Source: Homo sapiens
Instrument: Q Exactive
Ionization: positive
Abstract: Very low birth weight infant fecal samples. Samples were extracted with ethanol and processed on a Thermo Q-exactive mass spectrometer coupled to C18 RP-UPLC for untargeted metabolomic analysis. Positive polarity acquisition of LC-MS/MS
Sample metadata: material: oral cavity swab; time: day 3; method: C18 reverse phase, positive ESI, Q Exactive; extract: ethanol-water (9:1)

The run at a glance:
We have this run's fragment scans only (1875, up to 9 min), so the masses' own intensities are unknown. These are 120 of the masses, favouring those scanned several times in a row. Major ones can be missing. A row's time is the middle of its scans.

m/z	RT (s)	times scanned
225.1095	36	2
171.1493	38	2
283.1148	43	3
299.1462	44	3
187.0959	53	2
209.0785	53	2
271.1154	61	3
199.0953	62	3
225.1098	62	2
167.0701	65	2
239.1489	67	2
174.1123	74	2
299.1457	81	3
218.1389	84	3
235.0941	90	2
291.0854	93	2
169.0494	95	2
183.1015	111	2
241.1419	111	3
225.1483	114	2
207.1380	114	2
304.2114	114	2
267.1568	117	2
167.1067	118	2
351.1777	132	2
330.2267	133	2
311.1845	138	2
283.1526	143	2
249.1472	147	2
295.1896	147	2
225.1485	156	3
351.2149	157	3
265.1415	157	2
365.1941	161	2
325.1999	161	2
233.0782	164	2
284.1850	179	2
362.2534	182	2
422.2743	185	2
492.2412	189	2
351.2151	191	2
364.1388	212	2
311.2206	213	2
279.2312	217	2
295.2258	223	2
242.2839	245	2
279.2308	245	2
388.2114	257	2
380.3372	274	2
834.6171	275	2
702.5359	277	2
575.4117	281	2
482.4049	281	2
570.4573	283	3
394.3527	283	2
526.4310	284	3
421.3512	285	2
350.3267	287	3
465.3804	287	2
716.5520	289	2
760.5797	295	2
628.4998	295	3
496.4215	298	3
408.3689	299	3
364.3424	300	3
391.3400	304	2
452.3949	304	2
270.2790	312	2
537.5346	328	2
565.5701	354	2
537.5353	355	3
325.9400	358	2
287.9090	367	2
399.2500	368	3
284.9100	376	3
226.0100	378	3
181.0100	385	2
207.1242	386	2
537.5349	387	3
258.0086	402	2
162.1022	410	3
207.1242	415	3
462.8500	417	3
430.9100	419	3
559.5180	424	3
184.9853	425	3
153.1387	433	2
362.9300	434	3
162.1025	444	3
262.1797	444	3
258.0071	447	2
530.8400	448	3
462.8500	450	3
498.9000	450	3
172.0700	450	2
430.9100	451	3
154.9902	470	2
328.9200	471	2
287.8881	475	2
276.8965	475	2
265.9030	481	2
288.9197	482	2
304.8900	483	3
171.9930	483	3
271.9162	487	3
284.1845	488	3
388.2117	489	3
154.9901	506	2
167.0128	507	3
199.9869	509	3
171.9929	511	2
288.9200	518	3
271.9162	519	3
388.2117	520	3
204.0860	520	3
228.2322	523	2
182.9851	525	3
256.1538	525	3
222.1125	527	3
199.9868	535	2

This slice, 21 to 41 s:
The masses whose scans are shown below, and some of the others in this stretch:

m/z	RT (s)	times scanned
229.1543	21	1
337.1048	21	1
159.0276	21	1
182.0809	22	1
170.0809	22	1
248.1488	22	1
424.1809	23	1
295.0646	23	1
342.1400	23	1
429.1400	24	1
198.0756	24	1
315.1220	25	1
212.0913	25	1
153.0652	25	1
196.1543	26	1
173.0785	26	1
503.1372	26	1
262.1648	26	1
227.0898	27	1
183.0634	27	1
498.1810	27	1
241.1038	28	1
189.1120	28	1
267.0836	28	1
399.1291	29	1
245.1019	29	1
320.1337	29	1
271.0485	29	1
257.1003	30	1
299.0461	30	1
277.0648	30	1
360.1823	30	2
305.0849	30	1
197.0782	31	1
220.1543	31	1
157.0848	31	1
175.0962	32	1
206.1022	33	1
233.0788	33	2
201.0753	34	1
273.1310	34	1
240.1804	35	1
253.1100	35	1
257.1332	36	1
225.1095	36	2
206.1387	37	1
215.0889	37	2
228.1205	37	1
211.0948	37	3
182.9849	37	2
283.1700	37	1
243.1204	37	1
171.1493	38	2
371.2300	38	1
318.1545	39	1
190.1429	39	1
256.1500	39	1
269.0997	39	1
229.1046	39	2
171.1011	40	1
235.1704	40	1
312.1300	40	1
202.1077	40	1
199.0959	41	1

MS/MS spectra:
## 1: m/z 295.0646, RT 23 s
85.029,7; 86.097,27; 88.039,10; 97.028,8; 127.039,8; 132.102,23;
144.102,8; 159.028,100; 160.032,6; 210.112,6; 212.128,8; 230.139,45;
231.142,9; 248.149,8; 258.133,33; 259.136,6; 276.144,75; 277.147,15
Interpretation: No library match. No formula scored well. By mass alone: 127.039 C6H7O3+, 97.028 C5H5O2+, 88.039 C3H6NO2+, 86.097 C5H12N+, 85.029 C4H5O2+.

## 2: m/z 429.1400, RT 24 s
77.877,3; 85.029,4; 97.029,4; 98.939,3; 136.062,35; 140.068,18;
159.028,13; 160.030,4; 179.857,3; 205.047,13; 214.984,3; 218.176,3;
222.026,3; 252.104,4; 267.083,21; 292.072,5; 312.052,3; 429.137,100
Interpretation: Tentative composition C19H25O11+. A better scan would help confirm this.

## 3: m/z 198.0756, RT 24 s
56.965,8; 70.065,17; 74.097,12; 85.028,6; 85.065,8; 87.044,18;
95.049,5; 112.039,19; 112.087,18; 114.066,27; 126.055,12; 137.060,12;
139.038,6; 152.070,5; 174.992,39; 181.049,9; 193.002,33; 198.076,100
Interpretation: Reads as calcium adduct ion (CaC3H16N3O4+). (p = 0.56)

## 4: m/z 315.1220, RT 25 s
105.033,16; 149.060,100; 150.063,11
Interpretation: [M+H]+ of C18H18O5, probably Diethylene glycol dibenzoate, O=C(OCCOCCOC(=O)c1ccccc1)c1ccccc1. (p = 0.84).
Chance of each structure for C18H18O5 [M+H]+: Diethylene glycol dibenzoate, O=C(OCCOCCOC(=O)c1ccccc1)c1ccccc1 (0.84) | other (0.16)
Peak formulas, by exact mass: 105.033: C7H5O+ benzoyl | 149.060: C9H9O2+ (*CCOC(=O)c1ccccc1)

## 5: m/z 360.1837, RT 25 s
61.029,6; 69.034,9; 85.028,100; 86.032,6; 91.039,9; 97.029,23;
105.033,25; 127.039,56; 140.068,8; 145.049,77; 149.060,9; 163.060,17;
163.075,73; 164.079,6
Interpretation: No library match. Ranked ion formulas (unconfirmed): C17H30NO5S+, score 0.44. By mass alone: 127.039 C6H7O3+, 97.029 C5H5O2+, 91.039 C3H7O3+, 85.028 C4H5O2+, 69.034 C4H5O+, 61.029 C2H5O2+.

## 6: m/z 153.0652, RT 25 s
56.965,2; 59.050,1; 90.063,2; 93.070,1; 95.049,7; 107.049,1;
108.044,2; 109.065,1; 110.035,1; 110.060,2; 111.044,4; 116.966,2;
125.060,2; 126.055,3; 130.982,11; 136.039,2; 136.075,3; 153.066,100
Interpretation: C7H9N2O2+; most likely C7H8N2O2 as [M+H]+. No structure assigned.

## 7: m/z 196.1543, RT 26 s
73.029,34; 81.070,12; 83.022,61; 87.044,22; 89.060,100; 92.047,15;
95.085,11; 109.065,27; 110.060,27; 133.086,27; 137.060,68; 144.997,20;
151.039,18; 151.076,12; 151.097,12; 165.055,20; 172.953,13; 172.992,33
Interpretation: Tentative composition C8H22NO4+.

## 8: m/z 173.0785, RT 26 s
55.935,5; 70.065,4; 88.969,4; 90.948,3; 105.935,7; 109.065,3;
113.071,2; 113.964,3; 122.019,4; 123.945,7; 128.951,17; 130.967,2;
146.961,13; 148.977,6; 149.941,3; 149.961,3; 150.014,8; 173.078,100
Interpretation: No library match. No formula scored well. By mass alone: 113.071 C5H9N2O+, 70.065 C4H8N+.

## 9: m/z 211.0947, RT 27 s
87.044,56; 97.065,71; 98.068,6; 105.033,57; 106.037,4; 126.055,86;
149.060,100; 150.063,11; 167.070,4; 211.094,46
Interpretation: Tentative composition C9H16NaO4+. This ion alone may not settle the call.

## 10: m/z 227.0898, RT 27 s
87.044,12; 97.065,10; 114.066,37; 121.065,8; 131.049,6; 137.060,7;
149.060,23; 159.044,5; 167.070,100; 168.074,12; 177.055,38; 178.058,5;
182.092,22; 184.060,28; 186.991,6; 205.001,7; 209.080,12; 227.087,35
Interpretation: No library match. No formula scored well. Precursor loses H2O to 209.080. By mass alone: 121.065 C8H9O+, 114.066 C4H8N3O+, 97.065 C6H9O+, 87.044 C4H7O2+.

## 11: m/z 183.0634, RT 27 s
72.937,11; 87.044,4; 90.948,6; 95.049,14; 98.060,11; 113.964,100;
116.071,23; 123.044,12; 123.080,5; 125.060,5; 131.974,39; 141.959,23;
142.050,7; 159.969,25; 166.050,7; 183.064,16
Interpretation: Tentative composition C7H12NaO4+. This ion alone may not settle the call. Some main peaks are unassigned, so the spectrum may be mixed.

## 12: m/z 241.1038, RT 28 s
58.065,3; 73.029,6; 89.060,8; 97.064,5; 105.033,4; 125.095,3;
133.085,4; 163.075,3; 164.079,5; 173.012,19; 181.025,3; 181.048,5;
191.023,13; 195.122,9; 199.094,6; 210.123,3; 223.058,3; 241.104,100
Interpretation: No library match. No formula scored well. Precursor loses C2H2O to 199.094. By mass alone: 89.060 C4H9O2+, 73.029 C3H5O2+.

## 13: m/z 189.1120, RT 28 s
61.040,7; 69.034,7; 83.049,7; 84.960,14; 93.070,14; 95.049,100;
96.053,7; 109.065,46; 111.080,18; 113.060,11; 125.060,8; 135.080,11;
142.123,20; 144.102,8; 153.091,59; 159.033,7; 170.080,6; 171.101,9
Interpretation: C9H17O4+; most likely C9H16O4 as [M+H]+. No structure assigned. (p = 0.81).
Peak formulas, by exact mass: 69.034: C4H5O+ | 83.049: C5H7O+ | 93.070: C7H9+ | 95.049: C6H7O+ | 109.065: C7H9O+ | 111.080: C7H11O+ (loss of C2H6O3) | 113.060: C6H9O2+ (loss of C3H8O2) | 125.060: C7H9O2+ | 135.080: C9H11O+ (loss of 3 H2O) | 153.091: C9H13O2+ (loss of 2 H2O) | 171.101: C9H15O3+ (loss of H2O)

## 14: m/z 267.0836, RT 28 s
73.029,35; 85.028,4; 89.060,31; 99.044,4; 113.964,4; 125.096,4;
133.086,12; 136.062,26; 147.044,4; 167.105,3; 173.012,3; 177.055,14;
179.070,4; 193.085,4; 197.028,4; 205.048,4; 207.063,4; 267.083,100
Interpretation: Tentative composition C11H16NaO6+. A better scan would help confirm this. (p = 0.74).
Peak formulas, by exact mass: 73.029: C3H5O2+ | 85.028: C4H5O2+ | 89.060: C4H9O2+ | 99.044: C5H7O2+ | 125.096: C8H13O+ | 133.086: C6H13O3+ | 147.044: C9H7O2+ | 167.105: C8H16NaO2+ (loss of C3O4) | 177.055: C10H9O3+ | 179.070: C10H11O3+ | 193.085: C11H13O3+ | 205.048: C9H10NaO4+ (loss of C2H6O2) | 207.063: C9H12NaO4+ (loss of C2H4O2) | 267.083: precursor

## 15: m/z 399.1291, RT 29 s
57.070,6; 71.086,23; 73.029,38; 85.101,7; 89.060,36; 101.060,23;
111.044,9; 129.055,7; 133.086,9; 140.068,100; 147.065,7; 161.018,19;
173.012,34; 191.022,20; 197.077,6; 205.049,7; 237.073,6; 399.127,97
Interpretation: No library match. No formula scored well. By mass alone: 133.086 C6H13O3+, 129.055 C6H9O3+, 111.044 C6H7O2+, 101.060 C5H9O2+, 89.060 C4H9O2+, 85.101 C6H13+, 73.029 C3H5O2+, 71.086 C5H11+, 57.070 C4H9+.

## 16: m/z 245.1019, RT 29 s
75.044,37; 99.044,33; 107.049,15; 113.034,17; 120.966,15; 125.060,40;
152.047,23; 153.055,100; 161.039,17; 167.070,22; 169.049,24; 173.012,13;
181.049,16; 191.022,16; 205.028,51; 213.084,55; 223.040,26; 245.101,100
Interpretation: Tentative composition C11H17O6+. (p = 0.61).
Peak formulas, by exact mass: 75.044: C3H7O2+ | 99.044: C5H7O2+ | 107.049: C7H7O+ | 125.060: C7H9O2+ | 152.047: C8H8O3+• | 153.055: C8H9O3+ (loss of C3H8O3) | 167.070: C9H11O3+ (loss of C2H6O3) | 169.049: C8H9O4+ (loss of C3H8O2) | 181.049: C9H9O4+ | 245.101: precursor

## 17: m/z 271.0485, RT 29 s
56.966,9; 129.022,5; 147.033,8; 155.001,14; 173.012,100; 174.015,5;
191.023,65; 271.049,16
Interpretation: Reads as metal adduct ion. (p = 0.67)

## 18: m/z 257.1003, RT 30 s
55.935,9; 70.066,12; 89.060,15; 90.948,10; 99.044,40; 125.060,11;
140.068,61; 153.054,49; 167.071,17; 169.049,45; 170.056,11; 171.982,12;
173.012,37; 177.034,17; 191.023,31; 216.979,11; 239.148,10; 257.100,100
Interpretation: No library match. No formula scored well. By mass alone: 153.054 C8H9O3+, 125.060 C7H9O2+, 99.044 C5H7O2+, 89.060 C4H9O2+, 70.066 C4H8N+.

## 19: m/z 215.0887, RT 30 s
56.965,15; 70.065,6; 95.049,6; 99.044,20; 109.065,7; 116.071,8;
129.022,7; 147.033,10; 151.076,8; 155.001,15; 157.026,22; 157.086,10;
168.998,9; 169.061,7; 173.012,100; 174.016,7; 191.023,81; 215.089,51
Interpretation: Tentative composition C8H16NaO5+. This ion alone may not settle the call. Some main peaks are unassigned, so the spectrum may be mixed.

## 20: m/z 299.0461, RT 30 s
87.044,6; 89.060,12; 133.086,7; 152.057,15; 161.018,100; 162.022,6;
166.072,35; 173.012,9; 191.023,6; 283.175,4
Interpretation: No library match. No formula scored well. By mass alone: 89.060 C4H9O2+, 87.044 C4H7O2+.

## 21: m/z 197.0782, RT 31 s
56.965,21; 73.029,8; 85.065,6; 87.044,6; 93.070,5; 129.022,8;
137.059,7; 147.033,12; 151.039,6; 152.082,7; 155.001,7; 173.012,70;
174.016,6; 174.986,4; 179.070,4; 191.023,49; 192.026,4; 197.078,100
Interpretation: Tentative composition C8H14NaO4+. A better scan would help confirm this. Some main peaks are unassigned, so the spectrum may be mixed.

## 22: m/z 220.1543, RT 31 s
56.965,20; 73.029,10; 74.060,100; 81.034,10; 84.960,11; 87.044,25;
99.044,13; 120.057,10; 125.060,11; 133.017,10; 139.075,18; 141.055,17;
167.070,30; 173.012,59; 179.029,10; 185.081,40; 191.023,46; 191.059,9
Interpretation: Ion formula C10H22NO4+; adduct and structure open. A better scan would help confirm this. Some main peaks are unassigned, so the spectrum may be mixed.

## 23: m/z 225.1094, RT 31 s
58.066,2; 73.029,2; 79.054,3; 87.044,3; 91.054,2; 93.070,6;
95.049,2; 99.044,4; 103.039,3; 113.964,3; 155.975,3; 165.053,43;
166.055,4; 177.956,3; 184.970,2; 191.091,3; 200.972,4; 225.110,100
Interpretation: C10H18NaO4+; most likely C10H18O4 as [M+Na]+. No structure assigned. (p = 0.80).
Peak formulas, by exact mass: 73.029: C3H5O2+ | 79.054: C6H7+ | 87.044: C4H7O2+ | 91.054: C7H7+ | 93.070: C7H9+ | 95.049: C6H7O+ | 99.044: C5H7O2+ | 103.039: C4H7O3+ | 165.053: C7H10NaO3+ (loss of C3H8O) | 225.110: precursor

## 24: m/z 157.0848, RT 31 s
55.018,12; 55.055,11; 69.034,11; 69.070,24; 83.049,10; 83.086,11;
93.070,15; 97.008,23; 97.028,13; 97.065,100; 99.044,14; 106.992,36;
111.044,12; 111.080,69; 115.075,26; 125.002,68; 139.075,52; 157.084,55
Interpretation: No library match. No formula scored well. Precursor loses H2O to 139.075, C2H2O to 115.075, CH2O2 to 111.080, C2H4O2 to 97.065. By mass alone: 115.075 C6H11O2+, 111.080 C7H11O+, 111.044 C6H7O2+, 99.044 C5H7O2+, 97.065 C6H9O+, 97.028 C5H5O2+, 93.070 C7H9+, 83.086 C6H11+, 83.049 C5H7O+, 69.070 C5H9+, 69.034 C4H5O+, 55.055 C4H7+, 55.018 C3H3O+.

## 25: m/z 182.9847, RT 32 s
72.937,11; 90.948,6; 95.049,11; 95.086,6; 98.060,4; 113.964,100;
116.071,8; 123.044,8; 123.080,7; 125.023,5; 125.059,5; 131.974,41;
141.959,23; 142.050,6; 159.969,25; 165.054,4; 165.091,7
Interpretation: Reads as iron adduct ion (FeC5H7N2O2+). (p = 0.93)

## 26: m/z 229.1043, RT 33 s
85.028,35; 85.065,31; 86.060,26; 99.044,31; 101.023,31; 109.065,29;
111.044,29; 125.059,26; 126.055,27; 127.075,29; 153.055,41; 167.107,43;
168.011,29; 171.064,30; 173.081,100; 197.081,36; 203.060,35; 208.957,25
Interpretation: C9H18NaO5+; most likely C9H18O5 as [M+Na]+. No structure assigned. A better scan would help confirm this. (p = 0.87).
Peak formulas, by exact mass: 85.028: C4H5O2+ | 85.065: C5H9O+ | 99.044: C5H7O2+ | 101.023: C4H5O3+ | 109.065: C7H9O+ | 111.044: C6H7O2+ | 125.059: C7H9O2+ | 127.075: C7H11O2+ | 173.081: C8H13O4+

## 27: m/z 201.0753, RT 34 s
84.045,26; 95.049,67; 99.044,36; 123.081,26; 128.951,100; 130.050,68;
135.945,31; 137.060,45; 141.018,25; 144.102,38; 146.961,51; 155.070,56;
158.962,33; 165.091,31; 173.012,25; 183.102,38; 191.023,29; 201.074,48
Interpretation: Ion formula C9H13O5+; adduct and structure open. This ion alone may not settle the call. Some main peaks are unassigned, so the spectrum may be mixed.

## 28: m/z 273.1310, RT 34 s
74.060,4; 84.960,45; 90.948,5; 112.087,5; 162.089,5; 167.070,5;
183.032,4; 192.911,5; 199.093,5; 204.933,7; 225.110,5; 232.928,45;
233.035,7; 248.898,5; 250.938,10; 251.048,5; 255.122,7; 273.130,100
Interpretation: Ion formula C11H22NaO6+; adduct and structure open. A better scan would help confirm this.

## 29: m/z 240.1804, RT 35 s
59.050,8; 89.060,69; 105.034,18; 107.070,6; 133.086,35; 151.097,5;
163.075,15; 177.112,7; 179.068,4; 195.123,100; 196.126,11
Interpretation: [M+NH4]+ of C10H22O5, probably 3,6,9,12-Tetraoxatetradecan-1-ol, CCOCCOCCOCCOCCO. (p = 0.72). Likely class: Organooxygen compounds.
Chance of each structure for C10H22O5 [M+NH4]+: 3,6,9,12-Tetraoxatetradecan-1-ol, CCOCCOCCOCCOCCO (0.72) | other (0.28)
Peak formulas, by exact mass: 59.050: C3H7O+ | 89.060: C4H9O2+ | 107.070: C4H11O3+ (*OCCOCCO) | 151.097: C6H15O4+ (*OCCOCCOCCO) | 177.112: C8H17O4+ | 195.123: C8H19O5+ (loss of C2H7N)

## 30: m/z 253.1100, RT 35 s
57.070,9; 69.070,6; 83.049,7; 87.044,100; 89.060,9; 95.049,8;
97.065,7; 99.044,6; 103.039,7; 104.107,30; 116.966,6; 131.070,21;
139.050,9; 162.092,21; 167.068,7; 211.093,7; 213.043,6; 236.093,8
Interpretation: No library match. No formula scored well. By mass alone: 131.070 C6H11O3+, 103.039 C4H7O3+, 97.065 C6H9O+, 95.049 C6H7O+, 89.060 C4H9O2+, 87.044 C4H7O2+, 83.049 C5H7O+, 69.070 C5H9+, 57.070 C4H9+.

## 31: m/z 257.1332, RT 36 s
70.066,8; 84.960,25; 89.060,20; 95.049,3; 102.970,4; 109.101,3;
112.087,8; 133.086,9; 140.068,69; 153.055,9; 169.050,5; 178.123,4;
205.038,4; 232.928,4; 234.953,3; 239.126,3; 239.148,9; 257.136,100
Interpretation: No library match. No formula scored well. By mass alone: 89.060 C4H9O2+, 70.066 C4H8N+.

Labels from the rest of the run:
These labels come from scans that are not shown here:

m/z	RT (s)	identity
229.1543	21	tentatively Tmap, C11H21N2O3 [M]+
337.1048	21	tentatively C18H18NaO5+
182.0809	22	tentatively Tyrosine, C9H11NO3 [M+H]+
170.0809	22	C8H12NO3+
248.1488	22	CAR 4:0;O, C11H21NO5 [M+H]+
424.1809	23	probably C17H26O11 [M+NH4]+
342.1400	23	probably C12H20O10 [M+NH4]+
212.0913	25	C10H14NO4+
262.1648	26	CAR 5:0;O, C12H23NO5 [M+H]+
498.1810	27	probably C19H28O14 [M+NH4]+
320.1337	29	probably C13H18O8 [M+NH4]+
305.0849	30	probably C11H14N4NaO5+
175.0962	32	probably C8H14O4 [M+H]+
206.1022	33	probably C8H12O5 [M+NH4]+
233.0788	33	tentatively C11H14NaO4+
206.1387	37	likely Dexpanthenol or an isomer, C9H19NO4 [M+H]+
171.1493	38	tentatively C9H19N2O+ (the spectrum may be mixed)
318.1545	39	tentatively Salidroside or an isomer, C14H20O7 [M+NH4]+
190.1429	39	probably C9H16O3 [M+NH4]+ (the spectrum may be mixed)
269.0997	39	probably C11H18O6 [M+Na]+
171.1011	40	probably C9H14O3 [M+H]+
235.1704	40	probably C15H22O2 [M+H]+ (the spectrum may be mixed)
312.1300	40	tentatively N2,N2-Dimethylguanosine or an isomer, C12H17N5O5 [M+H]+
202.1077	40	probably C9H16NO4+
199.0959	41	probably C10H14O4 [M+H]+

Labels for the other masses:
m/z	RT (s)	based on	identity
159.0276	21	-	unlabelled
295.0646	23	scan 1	unlabelled
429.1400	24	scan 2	tentatively C19H25O11+
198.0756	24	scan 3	probably a calcium adduct ion
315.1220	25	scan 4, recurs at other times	likely Diethylene glycol dibenzoate, C18H18O5 [M+H]+, usually a lab contaminant (perhaps background, or a peak's tail)
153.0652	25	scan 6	probably C7H8N2O2 [M+H]+
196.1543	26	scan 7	tentatively C8H22NO4+
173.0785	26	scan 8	unlabelled
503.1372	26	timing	probably [M+Na]+ of the molecule that gives 498.1810 (C19H28O14)
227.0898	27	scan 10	unlabelled
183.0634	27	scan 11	tentatively C7H12NaO4+ (the spectrum may be mixed)
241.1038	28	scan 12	unlabelled
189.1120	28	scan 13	probably C9H16O4 [M+H]+
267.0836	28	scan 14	tentatively C11H16NaO6+
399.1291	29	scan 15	unlabelled
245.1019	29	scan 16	tentatively C11H17O6+
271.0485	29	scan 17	probably a metal adduct ion
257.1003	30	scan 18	unlabelled
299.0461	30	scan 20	unlabelled
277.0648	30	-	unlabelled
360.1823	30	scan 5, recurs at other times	unlabelled (perhaps background, or a peak's tail)
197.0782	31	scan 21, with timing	probably [M+Na]+ of the molecule that gives 175.0962 (C8H14O4)
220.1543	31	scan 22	probably C10H22NO4+ (the spectrum may be mixed)
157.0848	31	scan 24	unlabelled
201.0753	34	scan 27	probably C9H13O5+ (the spectrum may be mixed)
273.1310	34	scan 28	probably C11H22NaO6+
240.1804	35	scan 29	likely 3,6,9,12-Tetraoxatetradecan-1-ol, C10H22O5 [M+NH4]+, usually a lab contaminant
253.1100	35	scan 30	unlabelled
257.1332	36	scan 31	unlabelled
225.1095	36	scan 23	probably C10H18O4 [M+Na]+
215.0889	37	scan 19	tentatively C8H16NaO5+ (the spectrum may be mixed)
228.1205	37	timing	probably [M+Na]+ of the molecule that gives 206.1387 (likely Dexpanthenol or an isomer)
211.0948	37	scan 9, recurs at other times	tentatively C9H16NaO4+ (perhaps background, or a peak's tail)
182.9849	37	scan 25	probably an iron adduct ion
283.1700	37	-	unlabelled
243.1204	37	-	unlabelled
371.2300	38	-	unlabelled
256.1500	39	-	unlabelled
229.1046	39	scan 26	probably C9H18O5 [M+Na]+

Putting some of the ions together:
- At 27 s, 2 masses probably come from one molecule, C19H28O14: 498.1810 [M+NH4]+ and 503.1372 [M+Na]+.
- At 32 s, 2 masses probably come from one molecule, C8H14O4: 175.0962 [M+H]+ and 197.0782 [M+Na]+.
- At 37 s, 2 masses probably come from one molecule, likely Dexpanthenol or an isomer (C9H19NO4): 206.1387 [M+H]+ and 228.1205 [M+Na]+.